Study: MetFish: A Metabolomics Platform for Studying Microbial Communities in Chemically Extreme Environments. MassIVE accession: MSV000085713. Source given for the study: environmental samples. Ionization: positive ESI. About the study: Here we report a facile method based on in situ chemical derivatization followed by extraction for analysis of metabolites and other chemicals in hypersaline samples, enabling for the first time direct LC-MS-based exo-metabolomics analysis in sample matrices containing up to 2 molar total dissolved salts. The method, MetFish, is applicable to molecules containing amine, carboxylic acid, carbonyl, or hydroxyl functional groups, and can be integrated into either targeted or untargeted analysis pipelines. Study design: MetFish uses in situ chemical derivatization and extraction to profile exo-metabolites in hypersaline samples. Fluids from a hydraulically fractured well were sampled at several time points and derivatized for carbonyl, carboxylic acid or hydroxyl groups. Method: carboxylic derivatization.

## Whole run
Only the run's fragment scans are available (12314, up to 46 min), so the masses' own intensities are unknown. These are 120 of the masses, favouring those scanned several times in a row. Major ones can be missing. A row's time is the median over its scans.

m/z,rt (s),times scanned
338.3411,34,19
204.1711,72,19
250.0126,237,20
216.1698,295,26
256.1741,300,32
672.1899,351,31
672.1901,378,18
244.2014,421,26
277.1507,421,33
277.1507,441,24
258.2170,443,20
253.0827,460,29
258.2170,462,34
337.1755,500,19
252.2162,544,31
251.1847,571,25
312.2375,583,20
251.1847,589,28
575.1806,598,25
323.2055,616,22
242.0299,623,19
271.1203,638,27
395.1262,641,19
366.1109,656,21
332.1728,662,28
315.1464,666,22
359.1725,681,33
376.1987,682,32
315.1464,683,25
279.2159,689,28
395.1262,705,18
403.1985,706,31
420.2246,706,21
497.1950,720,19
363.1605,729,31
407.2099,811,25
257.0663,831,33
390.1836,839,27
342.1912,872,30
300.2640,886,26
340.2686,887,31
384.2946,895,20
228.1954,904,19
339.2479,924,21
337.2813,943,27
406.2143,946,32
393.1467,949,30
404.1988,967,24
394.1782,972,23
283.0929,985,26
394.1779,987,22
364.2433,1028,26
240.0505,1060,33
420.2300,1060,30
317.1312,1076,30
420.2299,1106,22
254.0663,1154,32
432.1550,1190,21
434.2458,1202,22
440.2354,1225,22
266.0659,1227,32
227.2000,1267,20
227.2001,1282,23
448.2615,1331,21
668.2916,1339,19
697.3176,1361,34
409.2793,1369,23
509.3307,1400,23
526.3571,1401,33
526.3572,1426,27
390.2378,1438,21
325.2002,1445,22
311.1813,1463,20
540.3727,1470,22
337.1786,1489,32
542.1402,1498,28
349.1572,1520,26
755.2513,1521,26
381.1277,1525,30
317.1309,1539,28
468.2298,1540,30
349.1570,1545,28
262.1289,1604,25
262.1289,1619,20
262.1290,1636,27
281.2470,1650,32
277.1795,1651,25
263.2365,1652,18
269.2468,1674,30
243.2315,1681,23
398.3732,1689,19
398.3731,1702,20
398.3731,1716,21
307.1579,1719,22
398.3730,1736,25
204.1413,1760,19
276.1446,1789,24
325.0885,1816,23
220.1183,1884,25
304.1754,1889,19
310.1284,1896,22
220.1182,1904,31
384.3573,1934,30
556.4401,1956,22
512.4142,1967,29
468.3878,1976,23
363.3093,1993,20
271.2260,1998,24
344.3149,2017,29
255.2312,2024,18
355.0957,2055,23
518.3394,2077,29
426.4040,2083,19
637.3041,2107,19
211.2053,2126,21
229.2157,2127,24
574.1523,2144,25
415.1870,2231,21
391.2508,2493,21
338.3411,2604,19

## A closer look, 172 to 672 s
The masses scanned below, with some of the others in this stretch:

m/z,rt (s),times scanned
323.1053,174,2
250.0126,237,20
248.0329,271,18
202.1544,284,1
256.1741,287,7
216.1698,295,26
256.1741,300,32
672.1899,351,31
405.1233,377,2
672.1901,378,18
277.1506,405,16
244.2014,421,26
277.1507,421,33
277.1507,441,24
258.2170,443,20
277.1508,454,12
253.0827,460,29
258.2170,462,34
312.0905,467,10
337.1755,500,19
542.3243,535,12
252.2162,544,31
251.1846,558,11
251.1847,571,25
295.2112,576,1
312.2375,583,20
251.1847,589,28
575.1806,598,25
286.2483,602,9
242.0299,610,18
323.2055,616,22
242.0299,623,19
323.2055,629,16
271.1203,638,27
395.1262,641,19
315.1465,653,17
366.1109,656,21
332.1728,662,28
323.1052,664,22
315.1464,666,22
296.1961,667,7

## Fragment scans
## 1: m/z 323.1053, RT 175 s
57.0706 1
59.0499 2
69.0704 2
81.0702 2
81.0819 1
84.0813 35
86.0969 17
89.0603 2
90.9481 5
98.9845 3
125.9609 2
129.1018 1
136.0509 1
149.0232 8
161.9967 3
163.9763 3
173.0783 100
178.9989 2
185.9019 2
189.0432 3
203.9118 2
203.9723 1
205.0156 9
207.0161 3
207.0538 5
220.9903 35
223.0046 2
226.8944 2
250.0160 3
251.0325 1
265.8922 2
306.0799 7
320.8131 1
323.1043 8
Ion formula probably C15H19N2O4S+. This scan alone may not settle the call. Some main peaks are unassigned, so the spectrum may be mixed.

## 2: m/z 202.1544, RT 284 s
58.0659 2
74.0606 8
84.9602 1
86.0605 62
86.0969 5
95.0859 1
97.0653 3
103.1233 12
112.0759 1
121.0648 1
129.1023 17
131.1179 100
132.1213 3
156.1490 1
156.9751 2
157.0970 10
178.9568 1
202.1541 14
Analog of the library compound (CC=C(C)C(=O)NCCCNCCCCNC=O); mass difference -54.0470, -C4H6. Formula C9H19N3O2, [M+H]+. Treat the relationship as a lead only.
Assigned peaks: 74.0606 C3H8NO+; 86.0605 C4H8NO+; 112.0759 C6H10NO+ loss of C3H10N2O; 129.1023 C6H13N2O+ loss of C3H7NO; 131.1179 C6H15N2O+ loss of C3H5NO; 156.1490 C8H18N3+ loss of CH2O2; 157.0970 C7H13N2O2+ loss of C2H7N; 202.1541 C9H20N3O2+ (precursor)

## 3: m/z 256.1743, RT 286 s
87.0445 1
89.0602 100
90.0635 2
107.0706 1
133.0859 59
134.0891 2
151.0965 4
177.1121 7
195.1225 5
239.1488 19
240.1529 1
C10H22O6, seen as [M+NH4]+; assigned to pentaethylene glycol, OCCOCCOCCOCCOCCO. Confidence 0.91. Likely class: Organooxygen compounds.
Ranked candidates for C10H22O6 [M+NH4]+: pentaethylene glycol, OCCOCCOCCOCCOCCO (0.91); other (0.09)
Assigned peaks: 89.0602 C4H9O2+; 133.0859 C6H13O3+; 151.0965 C6H15O4+; 177.1121 C8H17O4+; 195.1225 C8H19O5+ loss of C2H7NO; 239.1488 C10H23O6+ loss of NH3

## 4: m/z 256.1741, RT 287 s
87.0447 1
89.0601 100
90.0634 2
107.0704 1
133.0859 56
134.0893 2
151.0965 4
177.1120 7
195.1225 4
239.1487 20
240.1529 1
C10H22O6, seen as [M+NH4]+; assigned to pentaethylene glycol, OCCOCCOCCOCCOCCO. Confidence 0.91. Likely class: Organooxygen compounds.
Ranked candidates for C10H22O6 [M+NH4]+: pentaethylene glycol, OCCOCCOCCOCCOCCO (0.91); other (0.09)
Assigned peaks: 89.0601 C4H9O2+; 133.0859 C6H13O3+; 151.0965 C6H15O4+; 177.1120 C8H17O4+; 239.1487 C10H23O6+ loss of NH3

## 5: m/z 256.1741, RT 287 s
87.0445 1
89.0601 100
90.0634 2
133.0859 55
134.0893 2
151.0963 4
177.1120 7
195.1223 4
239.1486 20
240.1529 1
C10H22O6, seen as [M+NH4]+; assigned to pentaethylene glycol, OCCOCCOCCOCCOCCO. Confidence 0.91. Likely class: Organooxygen compounds.
Ranked candidates for C10H22O6 [M+NH4]+: pentaethylene glycol, OCCOCCOCCOCCOCCO (0.91); other (0.09)
Assigned peaks: 89.0601 C4H9O2+; 133.0859 C6H13O3+; 151.0963 C6H15O4+; 177.1120 C8H17O4+; 195.1223 C8H19O5+ loss of C2H7NO; 239.1486 C10H23O6+ loss of NH3

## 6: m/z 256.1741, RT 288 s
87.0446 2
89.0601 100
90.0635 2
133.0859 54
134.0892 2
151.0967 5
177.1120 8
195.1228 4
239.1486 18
C10H22O6, seen as [M+NH4]+; assigned to pentaethylene glycol, OCCOCCOCCOCCOCCO. Confidence 0.91. Likely class: Organooxygen compounds.
Ranked candidates for C10H22O6 [M+NH4]+: pentaethylene glycol, OCCOCCOCCOCCOCCO (0.91); other (0.09)
Assigned peaks: 89.0601 C4H9O2+; 133.0859 C6H13O3+; 151.0967 C6H15O4+; 177.1120 C8H17O4+; 195.1228 C8H19O5+ loss of C2H7NO; 239.1486 C10H23O6+ loss of NH3

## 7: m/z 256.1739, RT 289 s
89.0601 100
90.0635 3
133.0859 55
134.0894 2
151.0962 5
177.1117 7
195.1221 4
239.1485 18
C10H22O6, seen as [M+NH4]+; assigned to pentaethylene glycol, OCCOCCOCCOCCOCCO. Confidence 0.91. Likely class: Organooxygen compounds.
Ranked candidates for C10H22O6 [M+NH4]+: pentaethylene glycol, OCCOCCOCCOCCOCCO (0.91); other (0.09)
Assigned peaks: 89.0601 C4H9O2+; 133.0859 C6H13O3+; 151.0962 C6H15O4+; 177.1117 C8H17O4+; 239.1485 C10H23O6+ loss of NH3

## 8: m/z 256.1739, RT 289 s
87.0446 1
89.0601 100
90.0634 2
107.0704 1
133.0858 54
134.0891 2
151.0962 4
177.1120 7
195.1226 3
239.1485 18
C10H22O6, seen as [M+NH4]+; assigned to pentaethylene glycol, OCCOCCOCCOCCOCCO. Confidence 0.91. Likely class: Organooxygen compounds.
Ranked candidates for C10H22O6 [M+NH4]+: pentaethylene glycol, OCCOCCOCCOCCOCCO (0.91); other (0.09)
Assigned peaks: 89.0601 C4H9O2+; 133.0858 C6H13O3+; 177.1120 C8H17O4+; 239.1485 C10H23O6+ loss of NH3

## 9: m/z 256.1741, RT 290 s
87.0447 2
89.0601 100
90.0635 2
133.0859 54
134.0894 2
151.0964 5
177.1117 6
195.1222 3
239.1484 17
C10H22O6, seen as [M+NH4]+; assigned to pentaethylene glycol, OCCOCCOCCOCCOCCO. Confidence 0.91. Likely class: Organooxygen compounds.
Ranked candidates for C10H22O6 [M+NH4]+: pentaethylene glycol, OCCOCCOCCOCCOCCO (0.91); other (0.09)
Assigned peaks: 89.0601 C4H9O2+; 133.0859 C6H13O3+; 151.0964 C6H15O4+; 177.1117 C8H17O4+; 239.1484 C10H23O6+ loss of NH3

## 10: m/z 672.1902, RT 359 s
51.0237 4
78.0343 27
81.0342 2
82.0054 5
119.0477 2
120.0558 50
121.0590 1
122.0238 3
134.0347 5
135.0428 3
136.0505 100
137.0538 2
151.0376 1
Low-mass fragments fit 120.0558 C6H6N3+, 78.0343 C5H4N+.

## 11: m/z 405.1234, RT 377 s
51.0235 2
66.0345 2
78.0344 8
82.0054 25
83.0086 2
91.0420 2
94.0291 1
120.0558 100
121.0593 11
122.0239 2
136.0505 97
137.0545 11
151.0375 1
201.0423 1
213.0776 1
Low-mass fragments fit 120.0558 C6H6N3+, 78.0344 C5H4N+.

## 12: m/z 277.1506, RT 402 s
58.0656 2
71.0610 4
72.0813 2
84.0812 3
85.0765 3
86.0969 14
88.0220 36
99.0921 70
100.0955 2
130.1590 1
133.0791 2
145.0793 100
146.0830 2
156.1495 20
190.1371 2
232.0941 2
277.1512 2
Low-mass fragments fit 99.0921 C5H11N2+, 86.0969 C5H12N+.

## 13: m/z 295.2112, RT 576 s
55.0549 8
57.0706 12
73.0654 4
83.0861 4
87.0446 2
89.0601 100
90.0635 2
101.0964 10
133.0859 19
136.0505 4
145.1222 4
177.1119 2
[M+H]+ of C14H30O6; a weak lead is 2-[2-[2-[2-(2-butoxyethoxy)ethoxy]ethoxy]ethoxy]ethanol, CCCCOCCOCCOCCOCCOCCO or something close to it. Confidence 0.52.
Ranked candidates for C14H30O6 [M+H]+: 2-[2-[2-[2-(2-butoxyethoxy)ethoxy]ethoxy]ethoxy]ethanol, CCCCOCCOCCOCCOCCOCCO (0.40); other (0.60)
Assigned peaks: 55.0549 C4H7+; 57.0706 C4H9+; 89.0601 C4H9O2+; 101.0964 C6H13O+; 133.0859 C6H13O3+

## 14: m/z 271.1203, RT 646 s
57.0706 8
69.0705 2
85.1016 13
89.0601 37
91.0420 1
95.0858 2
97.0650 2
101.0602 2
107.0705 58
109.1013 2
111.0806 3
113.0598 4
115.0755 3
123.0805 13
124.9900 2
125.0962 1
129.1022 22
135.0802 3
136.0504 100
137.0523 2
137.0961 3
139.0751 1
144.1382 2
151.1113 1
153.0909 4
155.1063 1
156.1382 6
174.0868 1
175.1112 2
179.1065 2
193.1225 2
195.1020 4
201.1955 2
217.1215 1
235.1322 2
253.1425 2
Low-mass fragments fit 107.0705 C4H11O3+, 89.0601 C4H9O2+, 85.1016 C6H13+, 57.0706 C4H9+. Commonly read as 89.0601 (polyethylene glycol unit), though other structures fit.

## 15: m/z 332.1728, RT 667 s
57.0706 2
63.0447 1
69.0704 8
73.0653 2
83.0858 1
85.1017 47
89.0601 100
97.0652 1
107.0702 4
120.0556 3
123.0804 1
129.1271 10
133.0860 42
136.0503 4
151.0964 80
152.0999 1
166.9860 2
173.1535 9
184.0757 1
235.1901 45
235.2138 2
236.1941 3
[M+NH4]+ of C12H26O7S; a weak lead is 2-[2-(2-hexoxyethoxy)ethoxy]ethyl hydrogen sulfate, CCCCCCOCCOCCOCCOS(=O)(=O)O or something close to it. Confidence 0.52. Likely class: Organic sulfuric acids and derivatives.
Ranked candidates for C12H26O7S [M+NH4]+: 2-[2-(2-hexoxyethoxy)ethoxy]ethyl hydrogen sulfate, CCCCCCOCCOCCOCCOS(=O)(=O)O (0.42); other (0.58)
Assigned peaks: 69.0704 C5H9+; 85.1017 C6H13+; 89.0601 C4H9O2+; 129.1271 C8H17O+; 133.0860 C6H13O3+; 151.0964 C6H15O4+; 173.1535 C10H21O2+; 235.1901 C12H27O4+ loss of H3NO3S

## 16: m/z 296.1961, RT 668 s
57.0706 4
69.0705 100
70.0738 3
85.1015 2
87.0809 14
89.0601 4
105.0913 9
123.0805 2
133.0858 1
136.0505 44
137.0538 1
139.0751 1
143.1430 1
Low-mass fragments fit 105.0913 C5H13O2+, 87.0809 C5H11O+, 69.0705 C5H9+.

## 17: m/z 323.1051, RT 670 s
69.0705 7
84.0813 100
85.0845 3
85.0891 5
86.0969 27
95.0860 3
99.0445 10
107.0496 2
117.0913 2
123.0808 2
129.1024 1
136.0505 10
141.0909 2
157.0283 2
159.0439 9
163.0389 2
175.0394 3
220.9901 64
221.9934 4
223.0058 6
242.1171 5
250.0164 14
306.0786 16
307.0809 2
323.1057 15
C15H19N2O4S+; most likely C15H18N2O4S as [M+H]+. No structure assigned. Confidence 0.71.
Assigned peaks: 69.0705 C5H9+; 84.0813 C5H10N+; 86.0969 C5H12N+; 99.0445 C5H7O2+; 159.0439 C10H7O2+; 223.0058 C10H7O4S+; 242.1171 C15H16NO2+ loss of H3NO2S; 250.0164 C11H8NO4S+ loss of C4H11N; 323.1057 C15H19N2O4S+ (precursor)

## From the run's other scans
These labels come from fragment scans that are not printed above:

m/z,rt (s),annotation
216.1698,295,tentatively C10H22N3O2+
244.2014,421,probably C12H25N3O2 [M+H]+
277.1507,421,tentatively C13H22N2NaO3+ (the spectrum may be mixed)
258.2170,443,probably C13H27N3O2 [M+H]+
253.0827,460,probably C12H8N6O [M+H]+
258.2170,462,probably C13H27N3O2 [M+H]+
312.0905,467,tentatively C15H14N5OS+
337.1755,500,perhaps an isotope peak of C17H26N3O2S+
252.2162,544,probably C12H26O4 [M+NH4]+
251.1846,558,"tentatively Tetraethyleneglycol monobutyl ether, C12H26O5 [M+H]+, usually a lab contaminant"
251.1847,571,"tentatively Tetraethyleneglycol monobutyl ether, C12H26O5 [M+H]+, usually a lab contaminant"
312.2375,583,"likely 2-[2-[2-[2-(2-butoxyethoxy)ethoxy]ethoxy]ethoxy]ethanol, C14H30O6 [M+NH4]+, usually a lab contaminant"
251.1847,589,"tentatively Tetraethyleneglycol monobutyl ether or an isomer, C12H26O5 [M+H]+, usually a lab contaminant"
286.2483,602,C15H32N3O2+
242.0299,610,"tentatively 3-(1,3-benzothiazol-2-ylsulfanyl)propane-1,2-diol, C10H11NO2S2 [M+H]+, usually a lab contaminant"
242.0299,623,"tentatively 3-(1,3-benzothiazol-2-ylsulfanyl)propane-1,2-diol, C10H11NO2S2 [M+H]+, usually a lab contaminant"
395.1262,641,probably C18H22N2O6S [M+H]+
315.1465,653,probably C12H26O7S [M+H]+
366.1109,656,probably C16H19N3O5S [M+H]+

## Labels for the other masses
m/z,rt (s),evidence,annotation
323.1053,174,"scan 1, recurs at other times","tentatively C15H19N2O4S+ (the spectrum may be mixed) (perhaps background, or a peak's tail)"
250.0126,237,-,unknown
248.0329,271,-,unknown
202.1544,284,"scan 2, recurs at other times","probably C9H19N3O2 [M+H]+ (perhaps background, or a peak's tail)"
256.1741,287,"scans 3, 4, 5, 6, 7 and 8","pentaethylene glycol, C10H22O6 [M+NH4]+, usually a lab contaminant"
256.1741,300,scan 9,"pentaethylene glycol, C10H22O6 [M+NH4]+, usually a lab contaminant"
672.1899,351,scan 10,unknown
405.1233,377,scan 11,unknown
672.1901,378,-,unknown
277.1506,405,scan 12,unknown
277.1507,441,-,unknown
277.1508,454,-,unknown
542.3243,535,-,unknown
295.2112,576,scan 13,"tentatively 2-[2-[2-[2-(2-butoxyethoxy)ethoxy]ethoxy]ethoxy]ethanol or an isomer, C14H30O6 [M+H]+, usually a lab contaminant"
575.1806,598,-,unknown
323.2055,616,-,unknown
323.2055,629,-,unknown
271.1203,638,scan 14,unknown
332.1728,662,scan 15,"tentatively 2-[2-(2-hexoxyethoxy)ethoxy]ethyl hydrogen sulfate or an isomer, C12H26O7S [M+NH4]+, usually a lab contaminant"
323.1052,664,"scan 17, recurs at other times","probably C15H18N2O4S [M+H]+ (perhaps background, or a peak's tail)"
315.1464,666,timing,"probably [M+H]+ of the molecule that gives 332.1728 (C12H26O7S), usually a lab contaminant"
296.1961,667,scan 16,unknown

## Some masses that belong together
- At 662 s, 2 masses probably come from one molecule, tentatively 2-[2-(2-hexoxyethoxy)ethoxy]ethyl hydrogen sulfate or an isomer (C12H26O7S), usually a lab contaminant: 332.1728 [M+NH4]+ and 315.1464 [M+H]+.